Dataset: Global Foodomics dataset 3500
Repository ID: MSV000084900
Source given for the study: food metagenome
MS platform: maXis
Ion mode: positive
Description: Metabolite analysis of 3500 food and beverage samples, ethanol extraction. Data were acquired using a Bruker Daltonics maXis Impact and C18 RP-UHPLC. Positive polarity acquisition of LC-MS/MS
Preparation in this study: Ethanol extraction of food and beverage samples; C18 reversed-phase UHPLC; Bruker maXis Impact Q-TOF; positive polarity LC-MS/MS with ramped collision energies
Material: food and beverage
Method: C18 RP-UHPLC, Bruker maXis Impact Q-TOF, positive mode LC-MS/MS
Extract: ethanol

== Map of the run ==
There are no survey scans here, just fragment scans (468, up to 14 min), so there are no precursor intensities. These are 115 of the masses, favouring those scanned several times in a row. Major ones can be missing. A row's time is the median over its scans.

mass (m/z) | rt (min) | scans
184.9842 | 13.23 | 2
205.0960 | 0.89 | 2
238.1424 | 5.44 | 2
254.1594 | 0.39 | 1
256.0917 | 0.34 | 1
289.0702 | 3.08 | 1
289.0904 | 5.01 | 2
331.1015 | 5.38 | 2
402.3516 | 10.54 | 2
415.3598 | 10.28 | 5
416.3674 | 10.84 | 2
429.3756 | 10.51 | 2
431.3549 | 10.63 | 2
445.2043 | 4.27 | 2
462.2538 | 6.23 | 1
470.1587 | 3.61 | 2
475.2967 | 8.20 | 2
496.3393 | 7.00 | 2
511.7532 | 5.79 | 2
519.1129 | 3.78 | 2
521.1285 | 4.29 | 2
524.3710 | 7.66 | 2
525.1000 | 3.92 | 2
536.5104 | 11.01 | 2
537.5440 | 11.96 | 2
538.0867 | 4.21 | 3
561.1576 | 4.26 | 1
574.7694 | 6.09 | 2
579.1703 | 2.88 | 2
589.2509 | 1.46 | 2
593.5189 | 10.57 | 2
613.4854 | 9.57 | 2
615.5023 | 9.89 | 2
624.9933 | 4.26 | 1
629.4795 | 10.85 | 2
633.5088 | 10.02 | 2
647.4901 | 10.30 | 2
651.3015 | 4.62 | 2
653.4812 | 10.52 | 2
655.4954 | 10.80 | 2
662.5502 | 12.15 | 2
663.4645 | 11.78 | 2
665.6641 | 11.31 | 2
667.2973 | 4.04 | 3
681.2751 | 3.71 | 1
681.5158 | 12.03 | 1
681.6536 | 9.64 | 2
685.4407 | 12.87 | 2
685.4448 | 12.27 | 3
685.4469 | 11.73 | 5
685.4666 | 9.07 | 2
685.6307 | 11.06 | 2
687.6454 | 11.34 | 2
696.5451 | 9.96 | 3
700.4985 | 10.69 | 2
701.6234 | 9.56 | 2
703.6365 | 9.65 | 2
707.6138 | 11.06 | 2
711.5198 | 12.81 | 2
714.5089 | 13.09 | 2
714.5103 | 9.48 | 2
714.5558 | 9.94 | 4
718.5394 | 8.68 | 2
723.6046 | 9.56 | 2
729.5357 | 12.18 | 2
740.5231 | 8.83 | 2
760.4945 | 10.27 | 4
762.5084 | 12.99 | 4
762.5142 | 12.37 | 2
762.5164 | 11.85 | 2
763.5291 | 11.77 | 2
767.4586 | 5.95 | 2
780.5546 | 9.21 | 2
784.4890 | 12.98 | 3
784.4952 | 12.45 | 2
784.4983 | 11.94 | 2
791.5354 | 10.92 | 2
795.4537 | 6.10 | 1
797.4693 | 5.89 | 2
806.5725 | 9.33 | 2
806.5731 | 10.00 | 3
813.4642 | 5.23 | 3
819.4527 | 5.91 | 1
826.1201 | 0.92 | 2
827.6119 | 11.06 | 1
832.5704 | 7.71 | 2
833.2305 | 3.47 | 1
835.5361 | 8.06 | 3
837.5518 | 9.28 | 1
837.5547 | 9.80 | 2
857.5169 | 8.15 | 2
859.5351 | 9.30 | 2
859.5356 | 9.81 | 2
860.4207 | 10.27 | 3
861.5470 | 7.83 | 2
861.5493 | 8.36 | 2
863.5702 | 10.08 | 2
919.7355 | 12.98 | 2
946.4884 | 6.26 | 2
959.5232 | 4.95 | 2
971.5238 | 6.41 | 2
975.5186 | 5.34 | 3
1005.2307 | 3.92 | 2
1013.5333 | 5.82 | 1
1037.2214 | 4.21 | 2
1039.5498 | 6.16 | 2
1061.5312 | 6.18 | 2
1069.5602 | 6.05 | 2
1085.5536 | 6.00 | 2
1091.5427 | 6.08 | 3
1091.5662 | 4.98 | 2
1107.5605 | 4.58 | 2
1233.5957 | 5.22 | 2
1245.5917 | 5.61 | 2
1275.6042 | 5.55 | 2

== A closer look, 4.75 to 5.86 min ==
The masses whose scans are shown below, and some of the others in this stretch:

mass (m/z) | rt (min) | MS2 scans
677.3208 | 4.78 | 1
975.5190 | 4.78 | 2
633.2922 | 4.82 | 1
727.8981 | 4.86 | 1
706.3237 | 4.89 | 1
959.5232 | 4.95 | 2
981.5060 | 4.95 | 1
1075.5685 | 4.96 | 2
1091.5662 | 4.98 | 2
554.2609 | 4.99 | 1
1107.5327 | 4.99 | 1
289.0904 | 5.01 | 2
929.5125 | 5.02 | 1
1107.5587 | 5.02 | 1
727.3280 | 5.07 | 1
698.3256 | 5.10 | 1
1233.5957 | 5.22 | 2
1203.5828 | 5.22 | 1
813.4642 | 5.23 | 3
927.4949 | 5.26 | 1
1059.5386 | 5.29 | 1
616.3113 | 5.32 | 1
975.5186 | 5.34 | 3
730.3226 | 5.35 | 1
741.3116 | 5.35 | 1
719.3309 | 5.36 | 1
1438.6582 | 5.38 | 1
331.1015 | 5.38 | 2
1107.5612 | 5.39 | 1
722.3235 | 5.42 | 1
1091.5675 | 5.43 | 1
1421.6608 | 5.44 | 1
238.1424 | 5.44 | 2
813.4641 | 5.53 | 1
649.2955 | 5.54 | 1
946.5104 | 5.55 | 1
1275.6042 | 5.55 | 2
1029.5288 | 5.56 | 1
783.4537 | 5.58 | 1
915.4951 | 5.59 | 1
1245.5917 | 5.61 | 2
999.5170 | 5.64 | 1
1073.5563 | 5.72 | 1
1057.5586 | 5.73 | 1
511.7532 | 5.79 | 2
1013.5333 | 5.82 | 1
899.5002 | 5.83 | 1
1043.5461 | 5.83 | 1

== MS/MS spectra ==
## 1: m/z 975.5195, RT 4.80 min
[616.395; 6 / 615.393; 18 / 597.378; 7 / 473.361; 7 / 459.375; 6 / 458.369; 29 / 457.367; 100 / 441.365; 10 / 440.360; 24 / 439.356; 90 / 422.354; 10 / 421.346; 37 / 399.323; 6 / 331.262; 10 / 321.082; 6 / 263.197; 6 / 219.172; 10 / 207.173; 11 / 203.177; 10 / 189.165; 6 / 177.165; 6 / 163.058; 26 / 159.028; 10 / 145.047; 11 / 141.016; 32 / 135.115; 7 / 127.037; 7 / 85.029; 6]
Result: Ion C48H79O20+, likely [M+H]+ of C48H78O20; structure open. Confidence 0.88.
Peaks:
- 615.393 C29H59O13+
- 473.361 C30H49O4+
- 457.367 C30H49O3+
- 439.356 C30H47O2+
- 399.323 C27H43O2+
- 331.262 C22H35O2+
- 321.082 C12H17O10+
- 263.197 C17H27O2+
- 219.172 C15H23O+
- 207.173 C14H23O+
- 203.177 C15H23+
- 189.165 C14H21+
- 163.058 C6H11O5+
- 159.028 C6H7O5+
- 141.016 C6H5O4+
- 135.115 C10H15+
- 127.037 C6H7O3+
- 85.029 C4H5O2+

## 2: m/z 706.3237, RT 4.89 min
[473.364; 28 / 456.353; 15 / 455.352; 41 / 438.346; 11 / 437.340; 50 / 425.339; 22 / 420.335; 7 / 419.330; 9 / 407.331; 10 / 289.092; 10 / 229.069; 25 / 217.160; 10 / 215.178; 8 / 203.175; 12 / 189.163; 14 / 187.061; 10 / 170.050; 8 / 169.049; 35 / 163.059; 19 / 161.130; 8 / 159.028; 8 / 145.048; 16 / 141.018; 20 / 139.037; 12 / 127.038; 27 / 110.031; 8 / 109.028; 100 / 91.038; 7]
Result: By mass alone: 91.038 C3H7O3+.

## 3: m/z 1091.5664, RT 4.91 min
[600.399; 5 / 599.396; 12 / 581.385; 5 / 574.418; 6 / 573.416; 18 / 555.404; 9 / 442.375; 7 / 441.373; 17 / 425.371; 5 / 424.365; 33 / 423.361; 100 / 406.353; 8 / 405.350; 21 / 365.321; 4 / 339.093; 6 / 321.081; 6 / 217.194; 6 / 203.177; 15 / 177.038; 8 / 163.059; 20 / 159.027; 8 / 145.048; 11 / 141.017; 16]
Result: Ion C53H87O23+, likely [M+H]+ of C53H86O23; structure open. Confidence 0.98.
Peaks:
- 441.373 C30H49O2+
- 423.361 C30H47O+
- 405.350 C30H45+
- 365.321 C27H41+
- 339.093 C12H19O11+
- 321.081 C12H17O10+
- 217.194 C16H25+
- 203.177 C15H23+
- 177.038 C6H9O6+
- 163.059 C6H11O5+
- 159.027 C6H7O5+
- 145.048 C6H9O4+
- 141.017 C6H5O4+
Candidates for C53H86O23 [M+H]+, with the chance of each:
- 0.09 CC1(C)CC(OC2OCC(O)C(O)C2O)C2(C)CCC3(C)C(=CCC4C5(C)CCC(OC6OC(C(=O)O)C(O)C(O)C6OC6OC(CO)C(O)C(O)C6OC6OC(CO)C(O)C(O)C6O)C(C)(CO)C5CCC43C)C2C1 (in silico)
- 0.08 CC1(C)CC2C3=CCC4C5(C)CCC(OC6OC(C(=O)O)C(O)C(O)C6OC6OC(CO)C(O)C(O)C6OC6OC(CO)C(O)C(O)C6O)C(C)(CO)C5CCC4(C)C3(C)CCC2(C)CC1OC1OCC(O)C(O)C1O
- 0.83 none of these

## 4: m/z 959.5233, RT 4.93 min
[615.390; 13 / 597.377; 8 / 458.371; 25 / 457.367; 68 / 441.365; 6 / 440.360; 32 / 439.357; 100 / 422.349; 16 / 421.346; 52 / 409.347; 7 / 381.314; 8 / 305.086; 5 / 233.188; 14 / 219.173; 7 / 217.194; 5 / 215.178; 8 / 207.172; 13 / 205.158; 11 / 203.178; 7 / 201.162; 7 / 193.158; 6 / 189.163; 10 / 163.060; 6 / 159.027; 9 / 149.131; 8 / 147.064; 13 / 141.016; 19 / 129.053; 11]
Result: [M+H]+ of C48H78O19; a weak lead is CC1OC(OC2C(OC3C(OC4CCC5(C)C(CCC6(C)C5CC=C5C7CC(C)(CO)CC(O)C7(C)CCC56C)C4(C)CO)OC(C(=O)O)C(O)C3O)OC(CO)C(O)C2O)C(O)C(O)C1O or something close to it. Confidence 0.53.
Peaks:
- 457.367 C30H49O3+
- 439.357 C30H47O2+
- 409.347 C29H45O+
- 381.314 C27H41O+
- 305.086 C12H17O9+
- 233.188 C16H25O+
- 219.173 C15H23O+
- 217.194 C16H25+
- 215.178 C16H23+
- 207.172 C14H23O+
- 205.158 C14H21O+
- 203.178 C15H23+
- 201.162 C15H21+
- 193.158 C13H21O+
- 189.163 C14H21+
- 163.060 C6H11O5+
- 159.027 C6H7O5+
- 149.131 C11H17+
- 147.064 C6H11O4+
- 141.016 C6H5O4+
- 129.053 C6H9O3+
Candidates for C48H78O19 [M+H]+, with the chance of each:
- 0.26 CC1OC(OC2C(OC3C(OC4CCC5(C)C(CCC6(C)C5CC=C5C7CC(C)(CO)CC(O)C7(C)CCC56C)C4(C)CO)OC(C(=O)O)C(O)C3O)OC(CO)C(O)C2O)C(O)C(O)C1O
- 0.11 soyasaponin A3, CC1OC(OC2C(OC3C(OC4CCC5(C)C(CCC6(C)C5CC=C5C7CC(C)(C)C(O)C(O)C7(C)CCC56C)C4(C)CO)OC(C(=O)O)C(O)C3O)OC(CO)C(O)C2O)C(O)C(O)C1O
- 0.05 CC1OC(OC2C(OC3C(OC4CCC5(C)C(CCC6(C)C5CC=C5C7CC(C)(CO)C(C)C(O)C7(C)CCC56C)C4CO)OC(C(=O)O)C(O)C3O)OC(CO)C(O)C2O)C(O)C(O)C1O
- 0.58 none of these

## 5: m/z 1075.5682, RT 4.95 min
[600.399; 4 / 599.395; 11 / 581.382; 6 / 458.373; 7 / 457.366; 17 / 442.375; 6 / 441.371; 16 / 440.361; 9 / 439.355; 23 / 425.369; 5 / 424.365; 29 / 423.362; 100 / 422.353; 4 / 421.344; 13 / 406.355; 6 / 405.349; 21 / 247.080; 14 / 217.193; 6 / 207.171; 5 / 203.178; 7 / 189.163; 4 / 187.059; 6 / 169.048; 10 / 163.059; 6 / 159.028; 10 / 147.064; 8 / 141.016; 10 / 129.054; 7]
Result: Ion C53H87O22+, likely [M+H]+ of C53H86O22; structure open. Confidence 0.88.
Peaks:
- 457.366 C30H49O3+
- 441.371 C30H49O2+
- 439.355 C30H47O2+
- 423.362 C30H47O+
- 421.344 C30H45O+
- 405.349 C30H45+
- 247.080 C10H15O7+
- 217.193 C16H25+
- 207.171 C14H23O+
- 203.178 C15H23+
- 189.163 C14H21+
- 187.059 C8H11O5+
- 169.048 C8H9O4+
- 163.059 C6H11O5+
- 159.028 C6H7O5+
- 147.064 C6H11O4+
- 141.016 C6H5O4+
- 129.054 C6H9O3+
Candidates for C53H86O22 [M+H]+, with the chance of each:
- 0.18 CC1OC(OC2C(OC3C(OC4CCC5(C)C(CCC6(C)C5CC=C5C7CC(C)(C)CC(O)C7(C)CCC56C)C4(C)CO)OC(C(=O)O)C(O)C3O)OC(CO)C(O)C2OC2OCC(O)C(O)C2O)C(O)C(O)C1O
- 0.06 CC1OC(OC2CC(C)(C)CC3C4=CCC5C6(C)CCC(OC7OC(C(=O)O)C(O)C(O)C7OC7OC(CO)C(O)C(O)C7OC7OCC(O)C(O)C7O)C(C)(CO)C6CCC5(C)C4(C)CCC23C)C(O)C(O)C1O
- 0.05 CC1OC(OC2C(OC3C(OC4CCC5(C)C(CCC6(C)C5CC=C5C7CC(C)(COC8OC(CO)C(O)C(O)C8O)CC(O)C7(C)CCC56C)C4(C)C)OC(C(=O)O)C(O)C3O)OCC(O)C2O)C(O)C(O)C1O
- 0.03 CC1OC(OC2C(OC3C(OC4CCC5(C)C(CCC6(C)C5CC=C5C7CC(C)(C)C(OC8OC(C)C(O)C(O)C8O)C(O)C7(C)CCC56C)C4(C)CO)OC(C(=O)O)C(O)C3O)OCC(O)C2O)C(O)C(O)C1O
- 0.68 none of these

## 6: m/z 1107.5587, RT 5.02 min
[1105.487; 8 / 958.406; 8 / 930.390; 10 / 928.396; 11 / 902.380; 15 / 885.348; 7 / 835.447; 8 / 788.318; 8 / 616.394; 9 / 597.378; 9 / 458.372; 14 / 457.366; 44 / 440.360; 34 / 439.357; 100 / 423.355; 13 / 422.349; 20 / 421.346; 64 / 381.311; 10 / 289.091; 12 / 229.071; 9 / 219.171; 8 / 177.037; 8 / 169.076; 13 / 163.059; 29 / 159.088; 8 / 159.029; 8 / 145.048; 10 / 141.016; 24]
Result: [M+H]+ of C53H86O24; a weak lead is CC1(C)CC2C3=CCC4C5(C)CCC(OC6OC(C(=O)O)C(O)C(O)C6OC6OC(CO)C(O)C(O)C6O)C(C)(CO)C5CCC4(C)C3(C)CCC2(C)C(OC2OCC(O)C(O)C2OC2OC(CO)C(O)C(O)C2O)C1O or something close to it. This scan alone may not settle the call. Confidence 0.52.
Peaks:
- 885.348 C38H61O23+
- 457.366 C30H49O3+
- 439.357 C30H47O2+
- 423.355 C30H47O+
- 381.311 C27H41O+
- 289.091 C12H17O8+
- 229.071 C10H13O6+
- 219.171 C15H23O+
- 177.037 C6H9O6+
- 163.059 C6H11O5+
- 159.029 C6H7O5+
- 145.048 C6H9O4+
- 141.016 C6H5O4+

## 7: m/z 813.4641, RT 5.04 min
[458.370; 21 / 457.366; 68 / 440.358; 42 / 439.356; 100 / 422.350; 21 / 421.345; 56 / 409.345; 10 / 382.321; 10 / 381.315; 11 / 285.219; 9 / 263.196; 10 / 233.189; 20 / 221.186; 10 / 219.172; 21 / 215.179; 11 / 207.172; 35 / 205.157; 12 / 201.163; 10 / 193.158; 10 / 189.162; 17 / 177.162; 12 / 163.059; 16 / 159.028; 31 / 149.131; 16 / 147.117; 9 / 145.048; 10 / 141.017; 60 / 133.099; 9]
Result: [M+H]+ of C42H68O15; a weak lead is Kudzusaponin SA1, CC1(C)CC2C3=CCC4C5(C)CCC(OC6OC(C(=O)O)C(O)C(O)C6OC6OC(CO)C(O)C(O)C6O)C(C)(CO)C5CCC4(C)C3(C)CCC2(C)C(O)C1O or something close to it. Confidence 0.52.
Peaks:
- 457.366 C30H49O3+
- 439.356 C30H47O2+
- 421.345 C30H45O+
- 409.345 C29H45O+
- 381.315 C27H41O+
- 285.219 C20H29O+
- 233.189 C16H25O+
- 219.172 C15H23O+
- 215.179 C16H23+
- 207.172 C14H23O+
- 205.157 C14H21O+
- 201.163 C15H21+
- 193.158 C13H21O+
- 189.162 C14H21+
- 177.162 C13H21+
- 163.059 C6H11O5+
- 159.028 C6H7O5+
- 149.131 C11H17+
- 147.117 C11H15+
- 145.048 C6H9O4+
- 141.017 C6H5O4+
- 133.099 C10H13+
Candidates for C42H68O15 [M+H]+, with the chance of each:
- 0.35 Kudzusaponin SA1, CC1(C)CC2C3=CCC4C5(C)CCC(OC6OC(C(=O)O)C(O)C(O)C6OC6OC(CO)C(O)C(O)C6O)C(C)(CO)C5CCC4(C)C3(C)CCC2(C)C(O)C1O
- 0.04 CC1(CO)CCC2(CO)C(O)CC3(C)C(=CCC4C5(C)CCC(OC6OC(C(=O)O)C(O)C(OC7OC(CO)C(O)C(O)C7O)C6O)C(C)(C)C5CCC43C)C2C1
- 0.04 CC1(CO)CC(O)C2(C)CCC3(C)C(=CCC4C5(C)CCC(OC6OC(C(=O)O)C(O)C(O)C6OC6OC(CO)C(O)C(O)C6O)C(C)(CO)C5CCC43C)C2C1
- 0.57 none of these

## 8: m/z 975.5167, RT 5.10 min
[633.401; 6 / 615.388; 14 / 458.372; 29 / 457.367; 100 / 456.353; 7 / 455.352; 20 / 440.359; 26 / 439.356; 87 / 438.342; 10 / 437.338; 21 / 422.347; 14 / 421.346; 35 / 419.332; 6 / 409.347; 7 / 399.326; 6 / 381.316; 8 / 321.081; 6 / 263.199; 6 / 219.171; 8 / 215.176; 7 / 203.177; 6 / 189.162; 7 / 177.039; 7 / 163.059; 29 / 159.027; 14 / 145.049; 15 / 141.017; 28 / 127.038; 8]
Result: Ion C48H79O20+, likely [M+H]+ of C48H78O20; structure open. Confidence 0.94.
Peaks:
- 457.367 C30H49O3+
- 455.352 C30H47O3+
- 439.356 C30H47O2+
- 437.338 C30H45O2+
- 409.347 C29H45O+
- 399.326 C27H43O2+
- 381.316 C27H41O+
- 321.081 C12H17O10+
- 263.199 C17H27O2+
- 219.171 C15H23O+
- 215.176 C16H23+
- 203.177 C15H23+
- 189.162 C14H21+
- 177.039 C6H9O6+
- 163.059 C6H11O5+
- 159.027 C6H7O5+
- 145.049 C6H9O4+
- 141.017 C6H5O4+
- 127.038 C6H7O3+

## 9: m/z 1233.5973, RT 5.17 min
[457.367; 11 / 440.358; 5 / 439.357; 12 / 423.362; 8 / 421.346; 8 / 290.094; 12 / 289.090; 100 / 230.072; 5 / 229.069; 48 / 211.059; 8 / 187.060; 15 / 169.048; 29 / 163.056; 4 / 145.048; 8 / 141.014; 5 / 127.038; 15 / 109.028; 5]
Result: The ion is C59H93O27+. Confidence 0.97. Class: Organooxygen compounds.
Peaks:
- 457.367 C30H49O3+
- 439.357 C30H47O2+
- 423.362 C30H47O+
- 289.090 C12H17O8+
- 229.069 C10H13O6+
- 211.059 C10H11O5+
- 187.060 C8H11O5+
- 169.048 C8H9O4+
- 145.048 C6H9O4+
- 127.038 C6H7O3+
- 109.028 C6H5O2+

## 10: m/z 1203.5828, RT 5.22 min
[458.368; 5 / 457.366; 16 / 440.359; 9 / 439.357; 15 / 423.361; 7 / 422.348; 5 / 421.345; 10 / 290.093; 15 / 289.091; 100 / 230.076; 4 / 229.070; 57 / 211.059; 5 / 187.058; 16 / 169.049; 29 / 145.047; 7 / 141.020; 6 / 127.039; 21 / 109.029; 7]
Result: The ion is C58H91O26+. Confidence 0.99.
Peaks:
- 457.366 C30H49O3+
- 439.357 C30H47O2+
- 423.361 C30H47O+
- 421.345 C30H45O+
- 289.091 C12H17O8+
- 229.070 C10H13O6+
- 211.059 C10H11O5+
- 187.058 C8H11O5+
- 169.049 C8H9O4+
- 127.039 C6H7O3+
- 109.029 C6H5O2+

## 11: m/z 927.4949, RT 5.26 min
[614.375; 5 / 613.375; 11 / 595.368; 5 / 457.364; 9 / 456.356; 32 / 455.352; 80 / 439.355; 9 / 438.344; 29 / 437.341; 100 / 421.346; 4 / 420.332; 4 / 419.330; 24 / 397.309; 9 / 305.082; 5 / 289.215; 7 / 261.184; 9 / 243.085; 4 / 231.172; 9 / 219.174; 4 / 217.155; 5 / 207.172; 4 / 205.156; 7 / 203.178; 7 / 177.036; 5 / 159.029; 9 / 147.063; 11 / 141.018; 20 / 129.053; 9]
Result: Ion C47H75O18+, likely [M+H]+ of C47H74O18; structure open. Confidence 0.95. Class: Prenol lipids.
Peaks:
- 595.368 C29H55O12+
- 457.364 C30H49O3+
- 455.352 C30H47O3+
- 439.355 C30H47O2+
- 397.309 C27H41O2+
- 289.215 C19H29O2+
- 261.184 C17H25O2+
- 243.085 C11H15O6+
- 231.172 C16H23O+
- 219.174 C15H23O+
- 217.155 C15H21O+
- 207.172 C14H23O+
- 205.156 C14H21O+
- 203.178 C15H23+
- 177.036 C6H9O6+
- 159.029 C6H7O5+
- 147.063 C6H11O4+
- 141.018 C6H5O4+
- 129.053 C6H9O3+

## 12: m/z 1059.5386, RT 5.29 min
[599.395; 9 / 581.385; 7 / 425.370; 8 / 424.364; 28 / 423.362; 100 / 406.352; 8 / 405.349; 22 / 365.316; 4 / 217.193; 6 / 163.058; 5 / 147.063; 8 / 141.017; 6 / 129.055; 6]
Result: Ion C52H83O22+, likely [M+H]+ of C52H82O22; structure open. Confidence 0.84.
Peaks:
- 423.362 C30H47O+
- 405.349 C30H45+
- 365.316 C27H41+
- 217.193 C16H25+
- 163.058 C6H11O5+
- 147.063 C6H11O4+
- 141.017 C6H5O4+
- 129.055 C6H9O3+

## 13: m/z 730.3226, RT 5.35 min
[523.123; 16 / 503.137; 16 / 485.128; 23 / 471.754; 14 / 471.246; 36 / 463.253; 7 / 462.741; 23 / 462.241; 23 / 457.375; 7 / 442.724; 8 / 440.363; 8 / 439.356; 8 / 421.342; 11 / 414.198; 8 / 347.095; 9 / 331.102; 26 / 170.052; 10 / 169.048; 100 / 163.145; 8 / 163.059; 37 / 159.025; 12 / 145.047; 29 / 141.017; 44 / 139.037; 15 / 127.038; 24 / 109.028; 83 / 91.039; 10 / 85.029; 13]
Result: By mass alone: 85.029 C4H5O2+.

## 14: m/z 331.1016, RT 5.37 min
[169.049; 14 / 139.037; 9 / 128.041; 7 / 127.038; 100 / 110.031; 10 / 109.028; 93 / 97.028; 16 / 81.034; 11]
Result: The ion is C14H19O9+. Confidence 1.00. Class: Carboxylic acids and derivatives.
Peaks:
- 169.049 C8H9O4+ (loss of C6H10O5)
- 139.037 C7H7O3+ (loss of C7H12O6)
- 127.038 C6H7O3+
- 109.028 C6H5O2+
- 97.028 C5H5O2+
- 81.034 C5H5O+
Candidates for C14H20O10 [M+H-H2O]+, with the chance of each:
- 0.18 CC(=O)OCC1OC(O)C(OC(C)=O)C(OC(C)=O)C1OC(C)=O
- 0.82 none of these

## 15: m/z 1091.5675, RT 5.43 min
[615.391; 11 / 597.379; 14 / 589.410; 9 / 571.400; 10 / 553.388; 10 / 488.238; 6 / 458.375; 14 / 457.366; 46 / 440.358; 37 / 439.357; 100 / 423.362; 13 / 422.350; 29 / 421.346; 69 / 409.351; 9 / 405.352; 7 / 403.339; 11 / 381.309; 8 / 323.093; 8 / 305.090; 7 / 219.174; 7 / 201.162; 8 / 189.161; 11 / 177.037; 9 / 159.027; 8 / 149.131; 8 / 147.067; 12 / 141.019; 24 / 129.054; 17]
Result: Ion C53H87O23+, likely [M+H]+ of C53H86O23; structure open. Confidence 0.98.
Peaks:
- 457.366 C30H49O3+
- 439.357 C30H47O2+
- 423.362 C30H47O+
- 403.339 C23H47O5+
- 381.309 C27H41O+
- 219.174 C15H23O+
- 201.162 C15H21+
- 189.161 C14H21+
- 177.037 C6H9O6+
- 159.027 C6H7O5+
- 149.131 C11H17+
- 141.019 C6H5O4+
- 129.054 C6H9O3+
Candidates for C53H86O23 [M+H]+, with the chance of each:
- 0.16 Kudzusaponin SA3, CC1OC(OC2C(OC3C(OC4CCC5(C)C(CCC6(C)C5CC=C5C7CC(C)(C)C(O)C(OC8OCC(O)C(O)C8O)C7(C)CCC56C)C4(C)CO)OC(C(=O)O)C(O)C3O)OC(CO)C(O)C2O)C(O)C(O)C1O
- 0.84 none of these

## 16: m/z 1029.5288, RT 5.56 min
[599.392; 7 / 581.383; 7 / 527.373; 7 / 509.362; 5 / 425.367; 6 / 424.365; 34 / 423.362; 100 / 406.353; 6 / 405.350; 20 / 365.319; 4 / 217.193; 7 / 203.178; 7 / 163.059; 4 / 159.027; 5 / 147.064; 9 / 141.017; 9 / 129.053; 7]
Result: Pisumsaponin I, CC1OC(OC2C(OC3C(OC4CCC5(C)C(CCC6(C)C5CC=C5C7CC(C)(C)CC(OC(=O)CC(=O)O)C7(C)CCC56C)C4(C)CO)OC(C(=O)O)C(O)C3O)OC(CO)C(O)C2O)C(O)C(O)C1O or a close isomer (C51H80O21, [M+H]+). Confidence 0.92. Class: Prenol lipids.
Peaks:
- 423.362 C30H47O+
- 405.350 C30H45+
- 365.319 C27H41+
- 217.193 C16H25+
- 203.178 C15H23+
- 163.059 C6H11O5+
- 159.027 C6H7O5+
- 147.064 C6H11O4+
- 141.017 C6H5O4+
- 129.053 C6H9O3+

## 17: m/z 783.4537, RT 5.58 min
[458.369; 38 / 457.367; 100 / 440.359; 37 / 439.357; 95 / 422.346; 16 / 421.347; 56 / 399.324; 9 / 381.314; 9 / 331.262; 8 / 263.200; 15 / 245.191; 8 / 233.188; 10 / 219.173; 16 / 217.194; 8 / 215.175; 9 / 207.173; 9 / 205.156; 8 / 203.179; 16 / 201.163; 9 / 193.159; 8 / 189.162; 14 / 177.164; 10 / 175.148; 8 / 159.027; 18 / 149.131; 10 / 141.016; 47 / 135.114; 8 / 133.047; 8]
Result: Ion C41H67O14+, likely [M+H]+ of C41H66O14; structure open. Confidence 0.96.
Peaks:
- 457.367 C30H49O3+
- 439.357 C30H47O2+
- 399.324 C27H43O2+
- 381.314 C27H41O+
- 331.262 C22H35O2+
- 263.200 C17H27O2+
- 245.191 C17H25O+
- 233.188 C16H25O+
- 219.173 C15H23O+
- 217.194 C16H25+
- 207.173 C14H23O+
- 205.156 C14H21O+
- 203.179 C15H23+
- 201.163 C15H21+
- 193.159 C13H21O+
- 189.162 C14H21+
- 177.164 C13H21+
- 175.148 C13H19+
- 159.027 C6H7O5+
- 149.131 C11H17+
- 141.016 C6H5O4+
- 133.047 C5H9O4+

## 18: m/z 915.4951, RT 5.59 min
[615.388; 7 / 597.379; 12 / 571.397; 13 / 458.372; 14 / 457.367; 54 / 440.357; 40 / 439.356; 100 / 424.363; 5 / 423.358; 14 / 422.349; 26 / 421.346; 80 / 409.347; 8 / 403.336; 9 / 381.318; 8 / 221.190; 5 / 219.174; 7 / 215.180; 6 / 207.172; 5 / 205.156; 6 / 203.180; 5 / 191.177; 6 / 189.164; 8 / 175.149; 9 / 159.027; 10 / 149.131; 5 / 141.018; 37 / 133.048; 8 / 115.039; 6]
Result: Ion C46H75O18+, likely [M+H]+ of C46H74O18; structure open. Confidence 0.98.
Peaks:
- 457.367 C30H49O3+
- 439.356 C30H47O2+
- 423.358 C30H47O+
- 409.347 C29H45O+
- 221.190 C15H25O+
- 219.174 C15H23O+
- 215.180 C16H23+
- 207.172 C14H23O+
- 205.156 C14H21O+
- 203.180 C15H23+
- 191.177 C14H23+
- 189.164 C14H21+
- 175.149 C13H19+
- 159.027 C6H7O5+
- 149.131 C11H17+
- 141.018 C6H5O4+
- 133.048 C5H9O4+
- 115.039 C5H7O3+

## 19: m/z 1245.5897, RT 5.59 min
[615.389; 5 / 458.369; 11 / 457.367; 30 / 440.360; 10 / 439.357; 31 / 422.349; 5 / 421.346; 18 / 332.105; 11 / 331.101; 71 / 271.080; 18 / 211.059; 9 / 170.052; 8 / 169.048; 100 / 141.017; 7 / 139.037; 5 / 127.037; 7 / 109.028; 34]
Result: [M+H]+ of C60H92O27; a weak lead is Soyasaponin Ah, CC(=O)OCC1OC(OC2C(O)COC(OC3C(O)C(C)(C)CC4C5=CCC6C7(C)CCC(OC8OC(C(=O)O)C(O)C(O)C8OC8OCC(O)C(O)C8O)C(C)(CO)C7CCC6(C)C5(C)CCC43C)C2O)C(OC(C)=O)C(OC(C)=O)C1OC(C)=O or something close to it. Confidence 0.69. Class: Prenol lipids.
Peaks:
- 457.367 C30H49O3+
- 439.357 C30H47O2+
- 331.101 C14H19O9+
- 271.080 C12H15O7+
- 211.059 C10H11O5+
- 169.048 C8H9O4+
- 141.017 C6H5O4+
- 139.037 C7H7O3+
- 127.037 C6H7O3+
- 109.028 C6H5O2+

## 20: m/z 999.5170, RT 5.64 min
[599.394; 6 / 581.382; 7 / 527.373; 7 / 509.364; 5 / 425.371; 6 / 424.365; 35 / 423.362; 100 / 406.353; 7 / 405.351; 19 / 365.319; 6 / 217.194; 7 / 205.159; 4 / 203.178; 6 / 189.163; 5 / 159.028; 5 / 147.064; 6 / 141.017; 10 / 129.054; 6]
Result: Ion C50H79O20+, likely [M+H]+ of C50H78O20; structure open. Confidence 0.81. Class: Prenol lipids.
Peaks:
- 423.362 C30H47O+
- 365.319 C27H41+
- 217.194 C16H25+
- 205.159 C14H21O+
- 203.178 C15H23+
- 189.163 C14H21+
- 159.028 C6H7O5+
- 147.064 C6H11O4+
- 141.017 C6H5O4+
- 129.054 C6H9O3+

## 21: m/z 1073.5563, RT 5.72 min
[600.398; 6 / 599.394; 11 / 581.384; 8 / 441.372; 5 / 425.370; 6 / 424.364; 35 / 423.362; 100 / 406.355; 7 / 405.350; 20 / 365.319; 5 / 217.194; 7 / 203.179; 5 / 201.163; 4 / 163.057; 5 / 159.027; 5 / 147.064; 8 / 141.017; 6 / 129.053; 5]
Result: Ion C53H85O22+, likely [M+H]+ of C53H84O22; structure open. Confidence 0.81.
Peaks:
- 441.372 C30H49O2+
- 423.362 C30H47O+
- 405.350 C30H45+
- 365.319 C27H41+
- 217.194 C16H25+
- 203.179 C15H23+
- 201.163 C15H21+
- 159.027 C6H7O5+
- 147.064 C6H11O4+
- 141.017 C6H5O4+
- 129.053 C6H9O3+

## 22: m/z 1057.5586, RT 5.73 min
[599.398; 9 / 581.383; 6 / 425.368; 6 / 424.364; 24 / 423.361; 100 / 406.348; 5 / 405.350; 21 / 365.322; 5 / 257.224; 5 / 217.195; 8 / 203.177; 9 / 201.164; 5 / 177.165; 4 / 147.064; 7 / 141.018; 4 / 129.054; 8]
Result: The ion is C53H85O21+. Confidence 0.94.
Peaks:
- 599.398 C29H59O12+
- 423.361 C30H47O+
- 405.350 C30H45+
- 365.322 C27H41+
- 257.224 C19H29+
- 217.195 C16H25+
- 203.177 C15H23+
- 201.164 C15H21+
- 177.165 C13H21+
- 147.064 C6H11O4+
- 141.018 C6H5O4+
- 129.054 C6H9O3+

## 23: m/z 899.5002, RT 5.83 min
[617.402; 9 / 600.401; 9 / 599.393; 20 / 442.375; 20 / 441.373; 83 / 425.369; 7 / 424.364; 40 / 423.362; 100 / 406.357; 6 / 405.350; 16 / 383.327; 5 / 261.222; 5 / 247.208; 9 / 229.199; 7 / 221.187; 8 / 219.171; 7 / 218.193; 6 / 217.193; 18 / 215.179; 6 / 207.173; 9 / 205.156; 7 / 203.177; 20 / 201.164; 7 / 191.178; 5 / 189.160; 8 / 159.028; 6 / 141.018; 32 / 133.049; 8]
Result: [M+H]+ of C46H74O17; a weak lead is CC1(C)CC(O)C2(C)CCC3(C)C(=CCC4C5(C)CCC(OC6OC(C(=O)O)C(O)C(O)C6OC6OCC(O)C(O)C6OC6OCC(O)C(O)C6O)C(C)(CO)C5CCC43C)C2C1 or something close to it. Confidence 0.51.
Peaks:
- 441.373 C30H49O2+
- 423.362 C30H47O+
- 405.350 C30H45+
- 383.327 C27H43O+
- 261.222 C18H29O+
- 221.187 C15H25O+
- 217.193 C16H25+
- 215.179 C16H23+
- 207.173 C14H23O+
- 205.156 C14H21O+
- 203.177 C15H23+
- 201.164 C15H21+
- 191.178 C14H23+
- 159.028 C6H7O5+
- 141.018 C6H5O4+
- 133.049 C5H9O4+
Candidates for C46H74O17 [M+H]+, with the chance of each:
- 0.25 CC1(C)CC(O)C2(C)CCC3(C)C(=CCC4C5(C)CCC(OC6OC(C(=O)O)C(O)C(O)C6OC6OCC(O)C(O)C6OC6OCC(O)C(O)C6O)C(C)(CO)C5CCC43C)C2C1
- 0.75 none of these

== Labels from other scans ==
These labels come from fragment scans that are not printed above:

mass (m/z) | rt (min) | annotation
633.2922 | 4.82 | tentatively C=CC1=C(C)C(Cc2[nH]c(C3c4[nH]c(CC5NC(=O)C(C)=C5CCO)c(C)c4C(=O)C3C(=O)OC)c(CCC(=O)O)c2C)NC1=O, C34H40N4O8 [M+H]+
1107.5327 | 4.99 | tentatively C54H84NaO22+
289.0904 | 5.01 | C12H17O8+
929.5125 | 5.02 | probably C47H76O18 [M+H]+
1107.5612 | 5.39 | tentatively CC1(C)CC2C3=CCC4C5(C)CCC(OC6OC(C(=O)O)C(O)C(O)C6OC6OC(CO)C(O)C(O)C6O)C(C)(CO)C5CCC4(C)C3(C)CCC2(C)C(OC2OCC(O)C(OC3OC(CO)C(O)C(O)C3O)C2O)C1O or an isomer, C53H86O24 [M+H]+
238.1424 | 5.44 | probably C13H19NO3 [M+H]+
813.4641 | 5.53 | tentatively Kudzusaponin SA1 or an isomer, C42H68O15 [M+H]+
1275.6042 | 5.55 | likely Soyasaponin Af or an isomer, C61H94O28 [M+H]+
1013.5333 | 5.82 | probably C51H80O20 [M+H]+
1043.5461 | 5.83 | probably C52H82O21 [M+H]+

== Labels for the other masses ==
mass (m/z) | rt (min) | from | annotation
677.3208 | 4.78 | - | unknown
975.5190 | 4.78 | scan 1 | probably C48H78O20 [M+H]+
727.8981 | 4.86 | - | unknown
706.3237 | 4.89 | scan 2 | unknown
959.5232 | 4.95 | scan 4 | tentatively CC1OC(OC2C(OC3C(OC4CCC5(C)C(CCC6(C)C5CC=C5C7CC(C)(CO)CC(O)C7(C)CCC56C)C4(C)CO)OC(C(=O)O)C(O)C3O)OC(CO)C(O)C2O)C(O)C(O)C1O or an isomer, C48H78O19 [M+H]+
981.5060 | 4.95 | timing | probably [M+Na]+ of the molecule that gives 959.5232 (C48H78O19)
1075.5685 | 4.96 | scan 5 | probably C53H86O22 [M+H]+
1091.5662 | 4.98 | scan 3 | probably C53H86O23 [M+H]+
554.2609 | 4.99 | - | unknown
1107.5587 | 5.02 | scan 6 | tentatively CC1(C)CC2C3=CCC4C5(C)CCC(OC6OC(C(=O)O)C(O)C(O)C6OC6OC(CO)C(O)C(O)C6O)C(C)(CO)C5CCC4(C)C3(C)CCC2(C)C(OC2OCC(O)C(O)C2OC2OC(CO)C(O)C(O)C2O)C1O or an isomer, C53H86O24 [M+H]+
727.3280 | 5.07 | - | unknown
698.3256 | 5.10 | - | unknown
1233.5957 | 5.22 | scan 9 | C59H93O27+
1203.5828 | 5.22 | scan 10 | C58H91O26+
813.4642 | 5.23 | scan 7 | tentatively Kudzusaponin SA1 or an isomer, C42H68O15 [M+H]+
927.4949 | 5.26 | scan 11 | probably C47H74O18 [M+H]+
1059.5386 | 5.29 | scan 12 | probably C52H82O22 [M+H]+
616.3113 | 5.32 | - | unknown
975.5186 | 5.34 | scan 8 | probably C48H78O20 [M+H]+
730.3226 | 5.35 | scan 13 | unknown
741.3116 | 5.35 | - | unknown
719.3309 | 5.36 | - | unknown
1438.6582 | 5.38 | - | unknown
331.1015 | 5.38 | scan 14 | C14H19O9+
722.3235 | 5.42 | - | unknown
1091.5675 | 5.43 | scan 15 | probably C53H86O23 [M+H]+
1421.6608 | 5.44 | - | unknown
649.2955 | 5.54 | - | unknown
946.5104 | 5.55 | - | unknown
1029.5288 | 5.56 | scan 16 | Pisumsaponin I or an isomer, C51H80O21 [M+H]+
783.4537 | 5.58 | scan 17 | probably C41H66O14 [M+H]+
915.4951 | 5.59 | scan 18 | probably C46H74O18 [M+H]+
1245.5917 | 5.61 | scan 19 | tentatively Soyasaponin Ah or an isomer, C60H92O27 [M+H]+
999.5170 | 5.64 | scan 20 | probably C50H78O20 [M+H]+
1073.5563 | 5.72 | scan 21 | probably C53H84O22 [M+H]+
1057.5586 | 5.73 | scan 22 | C53H85O21+
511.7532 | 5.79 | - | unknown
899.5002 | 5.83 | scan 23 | tentatively CC1(C)CC(O)C2(C)CCC3(C)C(=CCC4C5(C)CCC(OC6OC(C(=O)O)C(O)C(O)C6OC6OCC(O)C(O)C6OC6OCC(O)C(O)C6O)C(C)(CO)C5CCC43C)C2C1 or an isomer, C46H74O17 [M+H]+

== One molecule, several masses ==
- At 4.95 min, 2 masses probably come from one molecule, tentatively CC1OC(OC2C(OC3C(OC4CCC5(C)C(CCC6(C)C5CC=C5C7CC(C)(CO)CC(O)C7(C)CCC56C)C4(C)CO)OC(C(=O)O)C(O)C3O)OC(CO)C(O)C2O)C(O)C(O)C1O or an isomer (C48H78O19): 959.5232 [M+H]+ and 981.5060 [M+Na]+.